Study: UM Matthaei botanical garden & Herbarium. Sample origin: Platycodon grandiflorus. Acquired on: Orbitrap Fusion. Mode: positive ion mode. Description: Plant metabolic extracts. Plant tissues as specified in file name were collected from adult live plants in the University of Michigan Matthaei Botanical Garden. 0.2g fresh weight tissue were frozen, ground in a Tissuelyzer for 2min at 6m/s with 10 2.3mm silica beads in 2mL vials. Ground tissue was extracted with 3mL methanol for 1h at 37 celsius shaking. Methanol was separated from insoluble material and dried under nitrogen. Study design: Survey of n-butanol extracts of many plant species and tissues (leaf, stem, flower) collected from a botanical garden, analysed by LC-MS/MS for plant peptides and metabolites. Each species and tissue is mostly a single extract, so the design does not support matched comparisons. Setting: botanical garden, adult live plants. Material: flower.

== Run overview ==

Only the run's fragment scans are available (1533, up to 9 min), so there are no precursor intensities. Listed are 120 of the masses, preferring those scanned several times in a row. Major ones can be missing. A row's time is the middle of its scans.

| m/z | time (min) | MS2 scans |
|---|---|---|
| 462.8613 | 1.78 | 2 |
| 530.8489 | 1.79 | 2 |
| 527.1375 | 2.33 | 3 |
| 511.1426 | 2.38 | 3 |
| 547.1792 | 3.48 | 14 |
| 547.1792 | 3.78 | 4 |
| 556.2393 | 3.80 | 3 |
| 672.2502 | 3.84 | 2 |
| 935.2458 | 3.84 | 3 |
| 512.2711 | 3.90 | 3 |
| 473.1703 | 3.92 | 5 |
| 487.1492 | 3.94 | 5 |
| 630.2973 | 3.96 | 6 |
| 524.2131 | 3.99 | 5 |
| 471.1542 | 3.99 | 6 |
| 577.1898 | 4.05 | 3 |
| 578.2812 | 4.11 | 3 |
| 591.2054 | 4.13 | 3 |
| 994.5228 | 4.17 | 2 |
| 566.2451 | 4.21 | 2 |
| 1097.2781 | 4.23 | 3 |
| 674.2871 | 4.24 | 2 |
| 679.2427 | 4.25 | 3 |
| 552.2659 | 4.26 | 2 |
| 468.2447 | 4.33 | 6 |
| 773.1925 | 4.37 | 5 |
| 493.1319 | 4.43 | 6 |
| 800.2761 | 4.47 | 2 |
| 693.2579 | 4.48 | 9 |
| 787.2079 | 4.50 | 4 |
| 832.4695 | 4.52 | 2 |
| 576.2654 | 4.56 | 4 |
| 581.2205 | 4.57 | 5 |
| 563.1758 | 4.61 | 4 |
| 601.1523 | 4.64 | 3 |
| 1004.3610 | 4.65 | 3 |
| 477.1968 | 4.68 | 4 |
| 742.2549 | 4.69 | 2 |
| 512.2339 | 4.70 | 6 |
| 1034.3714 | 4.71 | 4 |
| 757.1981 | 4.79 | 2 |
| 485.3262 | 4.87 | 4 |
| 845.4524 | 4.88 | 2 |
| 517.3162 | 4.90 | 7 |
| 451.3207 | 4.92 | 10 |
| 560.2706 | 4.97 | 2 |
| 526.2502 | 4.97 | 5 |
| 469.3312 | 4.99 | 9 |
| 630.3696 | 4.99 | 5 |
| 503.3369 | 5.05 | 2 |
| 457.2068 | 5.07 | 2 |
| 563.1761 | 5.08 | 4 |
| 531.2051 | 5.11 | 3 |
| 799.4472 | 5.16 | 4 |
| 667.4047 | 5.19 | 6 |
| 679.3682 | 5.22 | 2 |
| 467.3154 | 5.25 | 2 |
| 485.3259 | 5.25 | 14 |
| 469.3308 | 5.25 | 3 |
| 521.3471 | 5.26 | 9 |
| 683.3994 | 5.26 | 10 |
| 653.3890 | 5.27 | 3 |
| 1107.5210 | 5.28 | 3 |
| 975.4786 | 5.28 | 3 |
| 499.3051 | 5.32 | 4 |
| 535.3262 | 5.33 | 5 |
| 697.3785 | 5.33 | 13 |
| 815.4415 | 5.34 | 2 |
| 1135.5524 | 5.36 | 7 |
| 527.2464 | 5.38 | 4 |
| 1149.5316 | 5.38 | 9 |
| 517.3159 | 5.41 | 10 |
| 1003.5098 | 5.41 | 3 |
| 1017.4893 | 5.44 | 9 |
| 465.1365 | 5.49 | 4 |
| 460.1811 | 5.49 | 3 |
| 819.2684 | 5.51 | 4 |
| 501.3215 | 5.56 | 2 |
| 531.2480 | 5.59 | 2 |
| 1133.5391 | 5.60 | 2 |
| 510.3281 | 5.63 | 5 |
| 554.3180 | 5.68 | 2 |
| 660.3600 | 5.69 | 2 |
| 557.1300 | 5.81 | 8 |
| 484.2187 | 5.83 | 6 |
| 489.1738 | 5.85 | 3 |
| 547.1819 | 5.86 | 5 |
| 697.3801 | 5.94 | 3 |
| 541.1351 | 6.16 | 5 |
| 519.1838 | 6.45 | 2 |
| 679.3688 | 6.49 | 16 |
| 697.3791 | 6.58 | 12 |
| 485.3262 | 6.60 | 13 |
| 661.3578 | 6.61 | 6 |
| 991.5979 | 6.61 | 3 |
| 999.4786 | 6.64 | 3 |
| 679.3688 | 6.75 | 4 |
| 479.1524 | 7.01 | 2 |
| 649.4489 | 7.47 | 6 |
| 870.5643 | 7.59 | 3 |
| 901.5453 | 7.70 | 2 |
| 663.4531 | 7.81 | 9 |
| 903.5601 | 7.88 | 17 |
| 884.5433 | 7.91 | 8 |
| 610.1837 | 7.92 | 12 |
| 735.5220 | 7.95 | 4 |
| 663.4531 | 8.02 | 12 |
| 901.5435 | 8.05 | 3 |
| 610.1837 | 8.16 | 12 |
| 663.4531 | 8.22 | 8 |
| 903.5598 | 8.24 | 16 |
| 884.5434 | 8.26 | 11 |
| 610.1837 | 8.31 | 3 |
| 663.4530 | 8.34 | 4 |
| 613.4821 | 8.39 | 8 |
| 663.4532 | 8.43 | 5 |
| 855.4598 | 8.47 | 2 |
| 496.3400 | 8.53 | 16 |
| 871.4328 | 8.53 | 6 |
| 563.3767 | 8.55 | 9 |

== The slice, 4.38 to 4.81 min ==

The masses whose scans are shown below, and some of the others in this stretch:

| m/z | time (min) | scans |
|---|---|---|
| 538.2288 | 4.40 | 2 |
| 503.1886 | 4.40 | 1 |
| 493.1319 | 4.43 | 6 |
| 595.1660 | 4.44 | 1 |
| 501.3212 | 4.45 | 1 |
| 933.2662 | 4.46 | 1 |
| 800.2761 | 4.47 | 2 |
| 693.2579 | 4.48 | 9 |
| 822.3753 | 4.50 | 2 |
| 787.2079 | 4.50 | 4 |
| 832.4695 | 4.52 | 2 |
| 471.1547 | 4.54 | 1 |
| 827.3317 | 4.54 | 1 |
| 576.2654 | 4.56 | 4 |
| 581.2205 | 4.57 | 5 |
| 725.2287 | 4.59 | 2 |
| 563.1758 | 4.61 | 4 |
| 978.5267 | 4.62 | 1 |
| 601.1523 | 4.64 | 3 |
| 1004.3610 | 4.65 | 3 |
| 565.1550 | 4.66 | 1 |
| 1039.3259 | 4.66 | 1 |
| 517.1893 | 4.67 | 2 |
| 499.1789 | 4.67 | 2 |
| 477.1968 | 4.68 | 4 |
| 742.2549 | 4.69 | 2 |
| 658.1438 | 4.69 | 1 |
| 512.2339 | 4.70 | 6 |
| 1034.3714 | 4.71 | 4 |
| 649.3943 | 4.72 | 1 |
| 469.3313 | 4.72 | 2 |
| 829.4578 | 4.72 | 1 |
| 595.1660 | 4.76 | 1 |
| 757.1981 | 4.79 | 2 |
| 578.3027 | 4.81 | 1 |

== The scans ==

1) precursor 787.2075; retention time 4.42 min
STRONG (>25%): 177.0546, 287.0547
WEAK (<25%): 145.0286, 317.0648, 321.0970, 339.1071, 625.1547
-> Ion C37H39O19+, likely [M+H]+ of C37H38O19; structure open. (p = 0.97). Class: Flavonoids.
Candidates for C37H38O19 [M+H]+, with the chance of each:
  COc1cc(C=CC(=O)OCC2OC(OC3C(Oc4c(-c5ccc(O)cc5)oc5cc(O)cc(O)c5c4=O)OC(CO)C(O)C3O)C(O)C(O)C2O)ccc1O: 0.09
  COc1cc(C=CC(=O)OCC2OC(Oc3c(-c4ccc(O)cc4)oc4cc(OC5OC(CO)C(O)C(O)C5O)cc(O)c4c3=O)C(O)C(O)C2O)ccc1O: 0.05
  COc1cc(C=CC(=O)OC2C(Oc3cc(O)c4c(=O)c(OC5OC(CO)C(O)C(O)C5O)c(-c5ccc(O)cc5)oc4c3)OC(CO)C(O)C2O)ccc1O: 0.05
  Allivictoside F, COc1cc(C=CC(=O)OC2C(Oc3c(-c4ccc(O)cc4)oc4cc(OC5OC(CO)C(O)C(O)C5O)cc(O)c4c3=O)OC(CO)C(O)C2O)ccc1O: 0.04
  none of these: 0.77
Peak formulas, by exact mass:
  177.0546: C10H9O3+
  287.0547: C15H11O6+
  321.0970: C16H17O7+
  339.1071: C16H19O8+
  625.1547: C31H29O14+

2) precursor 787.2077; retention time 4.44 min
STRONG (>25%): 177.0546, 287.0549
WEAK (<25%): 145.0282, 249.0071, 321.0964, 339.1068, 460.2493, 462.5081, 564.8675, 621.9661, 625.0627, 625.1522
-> Ion C37H39O19+, likely [M+H]+ of C37H38O19; structure open. (p = 0.96). Class: Flavonoids.
Candidates for C37H38O19 [M+H]+, with the chance of each:
  COc1cc(C=CC(=O)OCC2OC(OC3C(Oc4c(-c5ccc(O)cc5)oc5cc(O)cc(O)c5c4=O)OC(CO)C(O)C3O)C(O)C(O)C2O)ccc1O: 0.09
  COc1cc(C=CC(=O)OCC2OC(Oc3c(-c4ccc(O)cc4)oc4cc(OC5OC(CO)C(O)C(O)C5O)cc(O)c4c3=O)C(O)C(O)C2O)ccc1O: 0.05
  COc1cc(C=CC(=O)OC2C(Oc3cc(O)c4c(=O)c(OC5OC(CO)C(O)C(O)C5O)c(-c5ccc(O)cc5)oc4c3)OC(CO)C(O)C2O)ccc1O: 0.05
  Allivictoside F, COc1cc(C=CC(=O)OC2C(Oc3c(-c4ccc(O)cc4)oc4cc(OC5OC(CO)C(O)C(O)C5O)cc(O)c4c3=O)OC(CO)C(O)C2O)ccc1O: 0.04
  none of these: 0.77
Peak formulas, by exact mass:
  177.0546: C10H9O3+
  287.0549: C15H11O6+
  321.0964: C16H17O7+
  625.1522: C31H29O14+

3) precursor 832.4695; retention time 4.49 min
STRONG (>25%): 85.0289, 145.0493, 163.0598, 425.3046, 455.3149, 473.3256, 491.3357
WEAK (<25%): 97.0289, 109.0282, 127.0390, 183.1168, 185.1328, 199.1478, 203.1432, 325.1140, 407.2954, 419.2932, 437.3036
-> Ion C41H70NO16+, likely [M+NH4]+ of C41H66O16; structure open. (p = 0.96). Class: Steroids and steroid derivatives.
Peak formulas, by exact mass:
  85.0289: C4H5O2+
  97.0289: C5H5O2+
  109.0282: C6H5O2+
  127.0390: C6H7O3+
  145.0493: C6H9O4+
  163.0598: C6H11O5+
  183.1168: C14H15+
  185.1328: C14H17+
  203.1432: C14H19O+
  325.1140: C12H21O10+
  407.2954: C28H39O2+
  419.2932: C29H39O2+
  425.3046: C28H41O3+
  437.3036: C29H41O3+
  455.3149: C29H43O4+
  473.3256: C29H45O5+
  491.3357: C29H47O6+

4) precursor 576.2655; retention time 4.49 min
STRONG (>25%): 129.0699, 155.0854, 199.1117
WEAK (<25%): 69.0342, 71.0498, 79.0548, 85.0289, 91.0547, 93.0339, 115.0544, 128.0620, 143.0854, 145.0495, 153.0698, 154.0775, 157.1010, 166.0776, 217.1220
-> Ion C26H42NO13+, likely [M+NH4]+ of C26H38O13; structure open. (p = 1.00). Class: Fatty Acyls.
Candidates for C26H38O13 [M+NH4]+, with the chance of each:
  OCC=CC#CC#CC=CC(CCCCO)OC1OC(CO)C(O)C(O)C1OC1OC(CO)C(O)C(O)C1O: 0.10
  CC=CC#CC#CC(O)C(C=CCCCO)OC1OC(COC2OC(CO)C(O)C(O)C2O)C(O)C(O)C1O: 0.07
  OCCCCC(C=CC#CC#CC=CCOC1OC(CO)C(O)C(O)C1O)OC1OC(CO)C(O)C(O)C1O: 0.04
  none of these: 0.79
Peak formulas, by exact mass:
  69.0342: C4H5O+
  71.0498: C4H7O+
  79.0548: C6H7+
  85.0289: C4H5O2+
  91.0547: C7H7+
  93.0339: C6H5O+
  115.0544: C9H7+
  128.0620: C10H8+•
  129.0699: C10H9+
  143.0854: C11H11+
  145.0495: C6H9O4+
  153.0698: C12H9+
  154.0775: C12H10+•
  155.0854: C12H11+
  157.1010: C12H13+
  166.0776: C13H10+•
  199.1117: C14H15O+
  217.1220: C14H17O2+

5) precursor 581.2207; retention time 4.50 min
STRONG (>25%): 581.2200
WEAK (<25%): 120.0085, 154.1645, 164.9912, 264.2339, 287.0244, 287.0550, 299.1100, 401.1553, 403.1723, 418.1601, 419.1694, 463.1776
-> Comes out with scan 4, and the two masses fit one molecule, C26H38O13, as [M+NH4]+ there and [M+Na]+ here. That would make the ion C26H38NaO13+.
Peak formulas, by exact mass:
  287.0244: C7H11O12+
  287.0550: C15H11O6+
  299.1100: C12H20NaO7+
  401.1553: C20H26NaO7+
  403.1723: C20H28NaO7+
  463.1776: C18H32NaO12+
  581.2200: precursor

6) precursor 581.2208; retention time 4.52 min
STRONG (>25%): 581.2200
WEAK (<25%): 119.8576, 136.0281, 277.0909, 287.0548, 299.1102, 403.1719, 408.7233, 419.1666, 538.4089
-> Comes out with scan 4, and together they fit one molecule, C26H38O13, as [M+NH4]+ there and [M+Na]+ here. The ion is then C26H38NaO13+.
Peak formulas, by exact mass:
  287.0548: C15H11O6+
  299.1102: C12H20NaO7+
  403.1719: C20H28NaO7+
  419.1666: C20H28NaO8+
  581.2200: precursor

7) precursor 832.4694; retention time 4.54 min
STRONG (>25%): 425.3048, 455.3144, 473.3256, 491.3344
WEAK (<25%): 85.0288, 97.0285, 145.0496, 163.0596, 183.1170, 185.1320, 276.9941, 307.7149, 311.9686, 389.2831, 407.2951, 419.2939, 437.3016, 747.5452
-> Ion C41H70NO16+, likely [M+NH4]+ of C41H66O16; structure open. (p = 0.98). Class: Steroids and steroid derivatives.
Peak formulas, by exact mass:
  85.0288: C4H5O2+
  97.0285: C5H5O2+
  145.0496: C6H9O4+
  163.0596: C6H11O5+
  183.1170: C14H15+
  185.1320: C14H17+
  389.2831: C28H37O+
  407.2951: C28H39O2+
  419.2939: C29H39O2+
  425.3048: C28H41O3+
  455.3144: C29H43O4+
  473.3256: C29H45O5+
  491.3344: C29H47O6+

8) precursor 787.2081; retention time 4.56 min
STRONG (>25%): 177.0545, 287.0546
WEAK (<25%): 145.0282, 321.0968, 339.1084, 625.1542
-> Ion C37H39O19+, likely [M+H]+ of C37H38O19; structure open. (p = 0.97). Class: Flavonoids.
Candidates for C37H38O19 [M+H]+, with the chance of each:
  COc1cc(C=CC(=O)OCC2OC(OC3C(Oc4c(-c5ccc(O)cc5)oc5cc(O)cc(O)c5c4=O)OC(CO)C(O)C3O)C(O)C(O)C2O)ccc1O: 0.09
  COc1cc(C=CC(=O)OCC2OC(Oc3c(-c4ccc(O)cc4)oc4cc(OC5OC(CO)C(O)C(O)C5O)cc(O)c4c3=O)C(O)C(O)C2O)ccc1O: 0.05
  COc1cc(C=CC(=O)OC2C(Oc3cc(O)c4c(=O)c(OC5OC(CO)C(O)C(O)C5O)c(-c5ccc(O)cc5)oc4c3)OC(CO)C(O)C2O)ccc1O: 0.05
  Allivictoside F, COc1cc(C=CC(=O)OC2C(Oc3c(-c4ccc(O)cc4)oc4cc(OC5OC(CO)C(O)C(O)C5O)cc(O)c4c3=O)OC(CO)C(O)C2O)ccc1O: 0.04
  none of these: 0.77
Peak formulas, by exact mass:
  177.0545: C10H9O3+
  287.0546: C15H11O6+
  321.0968: C16H17O7+
  339.1084: C16H19O8+
  625.1542: C31H29O14+

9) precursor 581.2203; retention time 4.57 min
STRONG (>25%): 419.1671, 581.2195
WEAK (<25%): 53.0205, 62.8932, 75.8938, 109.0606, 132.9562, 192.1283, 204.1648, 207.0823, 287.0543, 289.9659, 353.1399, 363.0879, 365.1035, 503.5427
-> Appears at about the same time as scan 4, and the two masses fit one molecule, C26H38O13, as [M+NH4]+ there and [M+Na]+ here. The ion is then C26H38NaO13+.
Peak formulas, by exact mass:
  287.0543: C15H11O6+
  419.1671: C20H28NaO8+
  581.2195: precursor

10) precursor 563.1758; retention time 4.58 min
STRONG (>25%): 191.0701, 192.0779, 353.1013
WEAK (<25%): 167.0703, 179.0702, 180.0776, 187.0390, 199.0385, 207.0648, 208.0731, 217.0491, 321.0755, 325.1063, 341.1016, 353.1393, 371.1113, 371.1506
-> Ion C27H31O13+, likely [M+H]+ of C27H30O13; structure open. (p = 0.92).
Peak formulas, by exact mass:
  191.0701: C11H11O3+
  192.0779: C11H12O3+•
  207.0648: C11H11O4+
  341.1016: C19H17O6+
  353.1013: C20H17O6+
  353.1393: C21H21O5+
  371.1113: C20H19O7+

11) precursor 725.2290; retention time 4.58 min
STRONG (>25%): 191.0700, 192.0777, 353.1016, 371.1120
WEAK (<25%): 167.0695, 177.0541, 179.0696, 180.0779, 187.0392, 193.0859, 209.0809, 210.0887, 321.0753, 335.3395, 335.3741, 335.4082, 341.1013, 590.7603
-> Tentative composition C33H41O18+. (p = 0.81).
Peak formulas, by exact mass:
  167.0695: C9H11O3+
  177.0541: C10H9O3+
  179.0696: C10H11O3+
  180.0779: C10H12O3+•
  187.0392: C11H7O3+
  191.0700: C11H11O3+
  192.0777: C11H12O3+•
  193.0859: C11H13O3+
  209.0809: C11H13O4+
  210.0887: C11H14O4+•
  321.0753: C19H13O5+
  341.1013: C19H17O6+
  353.1016: C20H17O6+
  371.1120: C20H19O7+

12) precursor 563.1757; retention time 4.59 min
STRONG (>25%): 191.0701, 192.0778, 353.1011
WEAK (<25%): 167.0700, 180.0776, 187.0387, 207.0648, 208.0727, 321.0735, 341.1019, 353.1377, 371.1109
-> Ion C27H31O13+, likely [M+H]+ of C27H30O13; structure open. (p = 0.92).
Peak formulas, by exact mass:
  167.0700: C9H11O3+
  191.0701: C11H11O3+
  192.0778: C11H12O3+•
  207.0648: C11H11O4+
  341.1019: C19H17O6+
  353.1011: C20H17O6+
  371.1109: C20H19O7+

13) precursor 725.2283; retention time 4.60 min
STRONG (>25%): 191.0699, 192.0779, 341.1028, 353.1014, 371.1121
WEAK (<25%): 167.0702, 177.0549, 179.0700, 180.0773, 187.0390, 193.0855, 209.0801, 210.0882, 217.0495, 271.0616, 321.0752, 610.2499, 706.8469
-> Tentative composition C33H41O18+. (p = 0.81).
Peak formulas, by exact mass:
  167.0702: C9H11O3+
  177.0549: C10H9O3+
  179.0700: C10H11O3+
  180.0773: C10H12O3+•
  187.0390: C11H7O3+
  191.0699: C11H11O3+
  192.0779: C11H12O3+•
  193.0855: C11H13O3+
  209.0801: C11H13O4+
  217.0495: C12H9O4+
  321.0752: C19H13O5+
  341.1028: C19H17O6+
  353.1014: C20H17O6+
  371.1121: C20H19O7+

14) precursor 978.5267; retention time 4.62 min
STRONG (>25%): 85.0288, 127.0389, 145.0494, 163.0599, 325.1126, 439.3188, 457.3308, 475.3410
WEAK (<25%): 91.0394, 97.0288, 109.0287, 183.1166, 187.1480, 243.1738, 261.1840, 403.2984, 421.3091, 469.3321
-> Ion C47H80NO20+, likely [M+NH4]+ of C47H76O20; structure open. (p = 0.98).
Peak formulas, by exact mass:
  85.0288: C4H5O2+
  91.0394: C3H7O3+
  97.0288: C5H5O2+
  109.0287: C6H5O2+
  127.0389: C6H7O3+
  145.0494: C6H9O4+
  163.0599: C6H11O5+
  183.1166: C14H15+
  243.1738: C17H23O+
  261.1840: C17H25O2+
  325.1126: C12H21O10+
  403.2984: C29H39O+
  421.3091: C29H41O2+
  439.3188: C29H43O3+
  457.3308: C29H45O4+
  475.3410: C29H47O5+

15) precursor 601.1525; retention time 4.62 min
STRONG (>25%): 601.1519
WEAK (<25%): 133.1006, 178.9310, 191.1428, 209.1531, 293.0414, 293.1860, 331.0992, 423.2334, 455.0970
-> [M+Na]+ of C27H30O14; probably Rhoifolin, CC1OC(OC2C(Oc3cc(O)c4c(=O)cc(-c5ccc(O)cc5)oc4c3)OC(CO)C(O)C2O)C(O)C(O)C1O or a near isomer. (p = 0.78).
Candidates for C27H30O14 [M+Na]+, with the chance of each:
  Rhoifolin, CC1OC(OC2C(Oc3cc(O)c4c(=O)cc(-c5ccc(O)cc5)oc4c3)OC(CO)C(O)C2O)C(O)C(O)C1O: 0.07
  Isorhoifolin, CC1OC(OCC2OC(Oc3cc(O)c4c(=O)cc(-c5ccc(O)cc5)oc4c3)C(O)C(O)C2O)C(O)C(O)C1O: 0.06
  none of these: 0.87
Peak formulas, by exact mass:
  133.1006: C10H13+
  191.1428: C13H19O+
  209.1531: C13H21O2+
  293.0414: C15H10NaO5+
  331.0992: C12H20NaO9+
  601.1519: precursor

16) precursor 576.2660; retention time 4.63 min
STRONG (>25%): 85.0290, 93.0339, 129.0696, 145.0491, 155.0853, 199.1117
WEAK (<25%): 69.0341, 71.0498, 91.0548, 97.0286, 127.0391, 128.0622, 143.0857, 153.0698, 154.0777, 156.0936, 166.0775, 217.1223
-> Ion C26H42NO13+, likely [M+NH4]+ of C26H38O13; structure open. (p = 0.99). Class: Fatty Acyls.
Candidates for C26H38O13 [M+NH4]+, with the chance of each:
  OCC=CC#CC#CC=CC(CCCCO)OC1OC(CO)C(O)C(O)C1OC1OC(CO)C(O)C(O)C1O: 0.10
  CC=CC#CC#CC(O)C(C=CCCCO)OC1OC(COC2OC(CO)C(O)C(O)C2O)C(O)C(O)C1O: 0.07
  OCCCCC(C=CC#CC#CC=CCOC1OC(CO)C(O)C(O)C1O)OC1OC(CO)C(O)C(O)C1O: 0.04
  none of these: 0.79
Peak formulas, by exact mass:
  69.0341: C4H5O+
  71.0498: C4H7O+
  85.0290: C4H5O2+
  91.0548: C7H7+
  93.0339: C6H5O+
  97.0286: C5H5O2+
  127.0391: C6H7O3+
  128.0622: C10H8+•
  129.0696: C10H9+
  143.0857: C11H11+
  145.0491: C6H9O4+
  153.0698: C12H9+
  154.0777: C12H10+•
  155.0853: C12H11+
  156.0936: C12H12+•
  166.0775: C13H10+•
  199.1117: C14H15O+
  217.1223: C14H17O2+

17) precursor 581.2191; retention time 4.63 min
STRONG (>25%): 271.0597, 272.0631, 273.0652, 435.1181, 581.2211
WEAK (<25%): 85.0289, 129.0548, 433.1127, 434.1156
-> Comes out with scan 4, and together they fit one molecule, C26H38O13, as [M+NH4]+ there and [M+Na]+ here. So this ion is probably C26H38NaO13+.
Peak formulas, by exact mass:
  85.0289: C4H5O2+
  129.0548: C6H9O3+
  271.0597: C15H11O5+
  433.1127: C19H22NaO10+
  581.2211: precursor

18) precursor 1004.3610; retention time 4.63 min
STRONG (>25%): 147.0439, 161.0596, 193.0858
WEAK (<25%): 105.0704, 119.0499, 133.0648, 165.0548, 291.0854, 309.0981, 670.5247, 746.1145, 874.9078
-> Ion C44H62NO25+, likely [M+NH4]+ of C44H58O25; structure open. (p = 0.92).
Peak formulas, by exact mass:
  133.0648: C9H9O+
  147.0439: C9H7O2+
  161.0596: C10H9O2+
  165.0548: C9H9O3+
  193.0858: C11H13O3+
  291.0854: C15H15O6+
  309.0981: C15H17O7+

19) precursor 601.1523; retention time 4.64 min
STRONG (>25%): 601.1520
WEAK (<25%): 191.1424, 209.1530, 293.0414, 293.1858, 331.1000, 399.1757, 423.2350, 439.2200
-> [M+Na]+ of C27H30O14; probably Rhoifolin, CC1OC(OC2C(Oc3cc(O)c4c(=O)cc(-c5ccc(O)cc5)oc4c3)OC(CO)C(O)C2O)C(O)C(O)C1O or a near isomer. (p = 0.77).
Candidates for C27H30O14 [M+Na]+, with the chance of each:
  Rhoifolin, CC1OC(OC2C(Oc3cc(O)c4c(=O)cc(-c5ccc(O)cc5)oc4c3)OC(CO)C(O)C2O)C(O)C(O)C1O: 0.07
  Isorhoifolin, CC1OC(OCC2OC(Oc3cc(O)c4c(=O)cc(-c5ccc(O)cc5)oc4c3)C(O)C(O)C2O)C(O)C(O)C1O: 0.06
  none of these: 0.87
Peak formulas, by exact mass:
  191.1424: C13H19O+
  209.1530: C13H21O2+
  293.0414: C15H10NaO5+
  331.1000: C12H20NaO9+
  601.1520: precursor

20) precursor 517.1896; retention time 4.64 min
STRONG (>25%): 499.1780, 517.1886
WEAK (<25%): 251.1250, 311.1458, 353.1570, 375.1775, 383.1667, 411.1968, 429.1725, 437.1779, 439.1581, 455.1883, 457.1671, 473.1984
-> Ion C21H34NaO13+, likely [M+Na]+ of C21H34O13; structure open. (p = 0.95).
Peak formulas, by exact mass:
  311.1458: C14H24NaO6+
  353.1570: C16H26NaO7+
  383.1667: C17H28NaO8+
  437.1779: C20H30NaO9+
  455.1883: C20H32NaO10+
  457.1671: C19H30NaO11+
  473.1984: C20H34NaO11+
  499.1780: C21H32NaO12+
  517.1886: precursor

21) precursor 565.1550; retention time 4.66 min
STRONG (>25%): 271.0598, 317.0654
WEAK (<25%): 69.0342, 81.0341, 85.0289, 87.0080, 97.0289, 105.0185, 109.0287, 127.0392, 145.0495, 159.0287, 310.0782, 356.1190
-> Ion C26H29O14+, likely [M+H]+ of C26H28O14; structure open. (p = 0.95).
Candidates for C26H28O14 [M+H]+, with the chance of each:
  COc1c(OCO)ccc2c1OC1c3ccc(OC4OC(COC(=O)CC(=O)O)C(O)C(O)C4O)cc3OCC21: 0.09
  Morindin, Cc1ccc2c(c1O)C(=O)c1ccc(OC3OC(COC4OCC(O)C(O)C4O)C(O)C(O)C3O)c(O)c1C2=O: 0.07
  Glucofrangulin B, Cc1cc(O)c2c(c1)C(=O)c1cc(OC3(O)COCC3(O)CO)cc(OC3OC(CO)C(O)C(O)C3O)c1C2=O: 0.06
  O=c1c(OC2OC(CO)C(O)C(O)C2OC2OCC(O)C(O)C2O)c(-c2ccccc2)oc2cc(O)cc(O)c12: 0.05
  Apiin, O=c1cc(-c2ccc(O)cc2)oc2cc(OC3OC(CO)C(O)C(O)C3OC3OCC(O)(CO)C3O)cc(O)c12: 0.04
  none of these: 0.69
Peak formulas, by exact mass:
  85.0289: C4H5O2+
  109.0287: C6H5O2+
  127.0392: C6H7O3+
  159.0287: C6H7O5+
  271.0598: C15H11O5+
  317.0654: C16H13O7+

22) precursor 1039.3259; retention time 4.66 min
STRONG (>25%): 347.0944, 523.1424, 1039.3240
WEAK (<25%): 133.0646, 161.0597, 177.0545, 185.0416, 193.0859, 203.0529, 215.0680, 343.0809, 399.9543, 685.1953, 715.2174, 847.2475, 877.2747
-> [M+Na]+ of C45H60O26; a weak lead is COc1cc(C=CC(=O)CC(=O)C=Cc2ccc(OC3OC(CO)C(OC4OC(CO)C(O)C(O)C4O)C(O)C3O)c(OC)c2)ccc1OC1OC(CO)C(OC2OC(CO)C(O)C(O)C2O)C(O)C1O or something close to it. (p = 0.51).
Peak formulas, by exact mass:
  161.0597: C10H9O2+
  177.0545: C10H9O3+
  185.0416: C6H10NaO5+
  193.0859: C11H13O3+
  203.0529: C6H12NaO6+
  347.0944: C12H20NaO10+
  1039.3240: precursor

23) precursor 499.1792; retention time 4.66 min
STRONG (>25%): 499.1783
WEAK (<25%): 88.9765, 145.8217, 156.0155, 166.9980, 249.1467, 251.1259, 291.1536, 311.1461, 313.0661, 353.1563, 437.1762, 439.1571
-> Ion C21H32NaO12+, likely [M+Na]+ of C21H32O12; structure open. (p = 0.92).
Peak formulas, by exact mass:
  249.1467: C13H22NaO3+
  251.1259: C12H20NaO4+
  311.1461: C14H24NaO6+
  353.1563: C16H26NaO7+
  437.1762: C20H30NaO9+
  439.1571: C19H28NaO10+
  499.1783: precursor

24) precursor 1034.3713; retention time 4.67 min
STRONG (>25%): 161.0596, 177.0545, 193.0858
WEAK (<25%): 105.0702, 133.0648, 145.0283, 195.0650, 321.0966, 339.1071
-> Elutes with scan 22, and the two masses fit one molecule, C45H60O26, as [M+Na]+ there and [M+NH4]+ here. That would make the ion C45H64NO26+.
Peak formulas, by exact mass:
  105.0702: C8H9+
  133.0648: C9H9O+
  161.0596: C10H9O2+
  177.0545: C10H9O3+
  193.0858: C11H13O3+
  195.0650: C10H11O4+
  321.0966: C16H17O7+
  339.1071: C16H19O8+

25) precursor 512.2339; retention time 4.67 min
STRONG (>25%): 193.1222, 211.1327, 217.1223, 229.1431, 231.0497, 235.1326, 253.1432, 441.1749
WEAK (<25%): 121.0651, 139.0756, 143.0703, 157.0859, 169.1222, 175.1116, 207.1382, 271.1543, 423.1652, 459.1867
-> Appears at about the same time as scan 20, and the two masses fit one molecule, C21H34O13, as [M+Na]+ there and [M+NH4]+ here. That would make the ion C21H38NO13+.
Peak formulas, by exact mass:
  121.0651: C8H9O+
  139.0756: C8H11O2+
  143.0703: C7H11O3+
  157.0859: C8H13O3+
  169.1222: C10H17O2+
  175.1116: C12H15O+
  193.1222: C12H17O2+
  207.1382: C13H19O2+
  211.1327: C12H19O3+
  217.1223: C14H17O2+
  229.1431: C12H21O4+
  231.0497: C9H11O7+
  235.1326: C14H19O3+
  253.1432: C14H21O4+
  271.1543: C14H23O5+
  423.1652: C21H27O9+
  441.1749: C21H29O10+
  459.1867: C21H31O11+

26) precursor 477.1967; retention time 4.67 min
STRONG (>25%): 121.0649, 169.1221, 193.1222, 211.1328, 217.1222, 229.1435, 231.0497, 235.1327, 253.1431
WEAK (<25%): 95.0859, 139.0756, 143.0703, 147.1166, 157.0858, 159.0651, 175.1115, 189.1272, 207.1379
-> Comes out with scan 23, and the two masses fit one molecule, C21H32O12, as [M+Na]+ there and [M+H]+ here. That would make the ion C21H33O12+.
Peak formulas, by exact mass:
  95.0859: C7H11+
  121.0649: C8H9O+
  139.0756: C8H11O2+
  143.0703: C7H11O3+
  147.1166: C11H15+
  157.0858: C8H13O3+
  159.0651: C7H11O4+
  169.1221: C10H17O2+
  175.1115: C12H15O+
  189.1272: C13H17O+
  193.1222: C12H17O2+
  207.1379: C13H19O2+
  211.1328: C12H19O3+
  217.1222: C14H17O2+
  229.1435: C12H21O4+
  231.0497: C9H11O7+
  235.1327: C14H19O3+
  253.1431: C14H21O4+

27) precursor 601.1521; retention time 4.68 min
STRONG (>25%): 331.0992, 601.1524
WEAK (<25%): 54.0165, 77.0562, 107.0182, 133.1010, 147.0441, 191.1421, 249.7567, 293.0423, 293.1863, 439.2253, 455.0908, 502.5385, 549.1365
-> [M+Na]+ of C27H30O14; probably Rhoifolin, CC1OC(OC2C(Oc3cc(O)c4c(=O)cc(-c5ccc(O)cc5)oc4c3)OC(CO)C(O)C2O)C(O)C(O)C1O or a near isomer. (p = 0.75).
Candidates for C27H30O14 [M+Na]+, with the chance of each:
  Rhoifolin, CC1OC(OC2C(Oc3cc(O)c4c(=O)cc(-c5ccc(O)cc5)oc4c3)OC(CO)C(O)C2O)C(O)C(O)C1O: 0.06
  Isorhoifolin, CC1OC(OCC2OC(Oc3cc(O)c4c(=O)cc(-c5ccc(O)cc5)oc4c3)C(O)C(O)C2O)C(O)C(O)C1O: 0.06
  none of these: 0.88
Peak formulas, by exact mass:
  133.1010: C10H13+
  147.0441: C9H7O2+
  191.1421: C13H19O+
  293.0423: C15H10NaO5+
  293.1863: C19H26NaO+
  331.0992: C12H20NaO9+
  601.1524: precursor

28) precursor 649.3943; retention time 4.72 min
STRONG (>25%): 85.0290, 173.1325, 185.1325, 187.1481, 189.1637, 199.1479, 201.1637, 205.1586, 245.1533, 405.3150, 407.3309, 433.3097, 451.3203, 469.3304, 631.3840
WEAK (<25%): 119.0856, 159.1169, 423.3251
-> Tentative composition C36H57O10+. (p = 0.78).
Peak formulas, by exact mass:
  85.0290: C4H5O2+
  119.0856: C9H11+
  159.1169: C12H15+
  173.1325: C13H17+
  185.1325: C14H17+
  187.1481: C14H19+
  189.1637: C14H21+
  199.1479: C15H19+
  201.1637: C15H21+
  205.1586: C14H21O+
  245.1533: C16H21O2+
  405.3150: C29H41O+
  407.3309: C29H43O+
  423.3251: C29H43O2+
  451.3203: C30H43O3+
  469.3304: C30H45O4+
  631.3840: C36H55O9+

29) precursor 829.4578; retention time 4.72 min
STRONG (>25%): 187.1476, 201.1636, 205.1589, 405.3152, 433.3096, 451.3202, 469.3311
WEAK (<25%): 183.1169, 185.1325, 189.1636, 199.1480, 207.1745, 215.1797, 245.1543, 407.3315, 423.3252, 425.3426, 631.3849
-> [M+H]+ of C42H68O16; a weak lead is CC1(C)CCC2(C(=O)OC3OC(CO)C(O)C(O)C3O)CCC3(C)C(=CCC4C5(C)CC(O)C(OC6OC(CO)C(O)C(O)C6O)C(C)(CO)C5CCC43C)C2C1O or something close to it. (p = 0.52).
Peak formulas, by exact mass:
  183.1169: C14H15+
  185.1325: C14H17+
  187.1476: C14H19+
  189.1636: C14H21+
  199.1480: C15H19+
  201.1636: C15H21+
  205.1589: C14H21O+
  207.1745: C14H23O+
  215.1797: C16H23+
  245.1543: C16H21O2+
  405.3152: C29H41O+
  407.3315: C29H43O+
  423.3252: C29H43O2+
  425.3426: C29H45O2+
  433.3096: C30H41O2+
  451.3202: C30H43O3+
  469.3311: C30H45O4+
  631.3849: C36H55O9+

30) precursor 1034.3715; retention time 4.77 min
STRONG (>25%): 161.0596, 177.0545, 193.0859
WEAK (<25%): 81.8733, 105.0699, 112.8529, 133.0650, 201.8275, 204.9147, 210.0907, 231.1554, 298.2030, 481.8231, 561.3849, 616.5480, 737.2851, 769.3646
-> Appears at about the same time as scan 22, and together they fit one molecule, C45H60O26, as [M+Na]+ there and [M+NH4]+ here. So this ion is probably C45H64NO26+.
Peak formulas, by exact mass:
  105.0699: C8H9+
  133.0650: C9H9O+
  161.0596: C10H9O2+
  177.0545: C10H9O3+
  193.0859: C11H13O3+

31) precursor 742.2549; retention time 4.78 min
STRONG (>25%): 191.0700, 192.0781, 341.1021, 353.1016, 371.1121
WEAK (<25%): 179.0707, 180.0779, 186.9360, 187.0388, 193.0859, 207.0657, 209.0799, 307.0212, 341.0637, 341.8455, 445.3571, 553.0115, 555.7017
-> Tentative composition C33H44NO18+. (p = 0.68).
Peak formulas, by exact mass:
  187.0388: C11H7O3+
  191.0700: C11H11O3+
  192.0781: C11H12O3+•
  193.0859: C11H13O3+
  209.0799: C11H13O4+
  341.1021: C19H17O6+
  353.1016: C20H17O6+
  371.1121: C20H19O7+

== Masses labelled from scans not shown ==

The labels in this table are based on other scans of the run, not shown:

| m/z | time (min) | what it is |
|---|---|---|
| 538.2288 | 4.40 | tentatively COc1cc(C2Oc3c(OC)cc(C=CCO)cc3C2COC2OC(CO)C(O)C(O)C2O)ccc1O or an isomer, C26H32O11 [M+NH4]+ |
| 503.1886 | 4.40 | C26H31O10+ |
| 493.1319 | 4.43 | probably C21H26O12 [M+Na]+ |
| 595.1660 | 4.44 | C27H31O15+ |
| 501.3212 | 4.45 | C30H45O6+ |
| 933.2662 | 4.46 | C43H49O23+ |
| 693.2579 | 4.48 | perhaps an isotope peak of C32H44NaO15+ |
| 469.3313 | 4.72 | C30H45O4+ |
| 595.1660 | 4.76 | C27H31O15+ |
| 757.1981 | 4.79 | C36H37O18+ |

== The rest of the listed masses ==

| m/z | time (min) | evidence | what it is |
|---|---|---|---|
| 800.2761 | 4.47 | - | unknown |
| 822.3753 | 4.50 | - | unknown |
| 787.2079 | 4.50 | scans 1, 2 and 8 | probably C37H38O19 [M+H]+ |
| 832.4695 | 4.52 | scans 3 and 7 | probably C41H66O16 [M+NH4]+ |
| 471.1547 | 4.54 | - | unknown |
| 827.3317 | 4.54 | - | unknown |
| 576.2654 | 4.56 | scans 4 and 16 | probably C26H38O13 [M+NH4]+ |
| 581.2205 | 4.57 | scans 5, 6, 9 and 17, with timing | probably [M+Na]+ of the molecule that gives 576.2654 (C26H38O13) |
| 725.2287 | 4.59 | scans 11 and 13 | tentatively C33H41O18+ |
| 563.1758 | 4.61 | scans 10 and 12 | probably C27H30O13 [M+H]+ |
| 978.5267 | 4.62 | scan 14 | probably C47H76O20 [M+NH4]+ |
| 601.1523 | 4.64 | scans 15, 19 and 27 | likely Rhoifolin or an isomer, C27H30O14 [M+Na]+ |
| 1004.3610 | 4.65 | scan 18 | probably C44H58O25 [M+NH4]+ |
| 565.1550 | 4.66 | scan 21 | probably C26H28O14 [M+H]+ |
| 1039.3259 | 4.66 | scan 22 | tentatively COc1cc(C=CC(=O)CC(=O)C=Cc2ccc(OC3OC(CO)C(OC4OC(CO)C(O)C(O)C4O)C(O)C3O)c(OC)c2)ccc1OC1OC(CO)C(OC2OC(CO)C(O)C(O)C2O)C(O)C1O or an isomer, C45H60O26 [M+Na]+ |
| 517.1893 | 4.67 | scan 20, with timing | probably [M+Na]+ of the molecule that gives 512.2339 (C21H34O13) |
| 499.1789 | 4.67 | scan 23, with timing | probably [M+Na]+ of the molecule that gives 477.1968 (C21H32O12) |
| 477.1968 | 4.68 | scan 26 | probably C21H32O12 [M+H]+ |
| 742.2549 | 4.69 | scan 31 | tentatively C33H44NO18+ |
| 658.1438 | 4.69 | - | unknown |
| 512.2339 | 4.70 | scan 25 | probably C21H34O13 [M+NH4]+ |
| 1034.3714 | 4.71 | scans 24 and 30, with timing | probably [M+NH4]+ of the molecule that gives 1039.3259 (C45H60O26) |
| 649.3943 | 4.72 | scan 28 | tentatively C36H57O10+ |
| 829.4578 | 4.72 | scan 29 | tentatively CC1(C)CCC2(C(=O)OC3OC(CO)C(O)C(O)C3O)CCC3(C)C(=CCC4C5(C)CC(O)C(OC6OC(CO)C(O)C(O)C6O)C(C)(CO)C5CCC43C)C2C1O or an isomer, C42H68O16 [M+H]+ |
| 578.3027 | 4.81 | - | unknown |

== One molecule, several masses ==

- At 4.56 min, 2 masses probably come from one molecule, C26H38O13: 576.2654 [M+NH4]+ and 581.2205 [M+Na]+.
- At 4.66 min, 2 masses probably come from one molecule, tentatively COc1cc(C=CC(=O)CC(=O)C=Cc2ccc(OC3OC(CO)C(OC4OC(CO)C(O)C(O)C4O)C(O)C3O)c(OC)c2)ccc1OC1OC(CO)C(OC2OC(CO)C(O)C(O)C2O)C(O)C1O or an isomer (C45H60O26): 1039.3259 [M+Na]+ and 1034.3714 [M+NH4]+.
- At 4.68 min, 2 masses probably come from one molecule, C21H32O12: 477.1968 [M+H]+ and 499.1789 [M+Na]+.
- At 4.70 min, 2 masses probably come from one molecule, C21H34O13: 512.2339 [M+NH4]+ and 517.1893 [M+Na]+.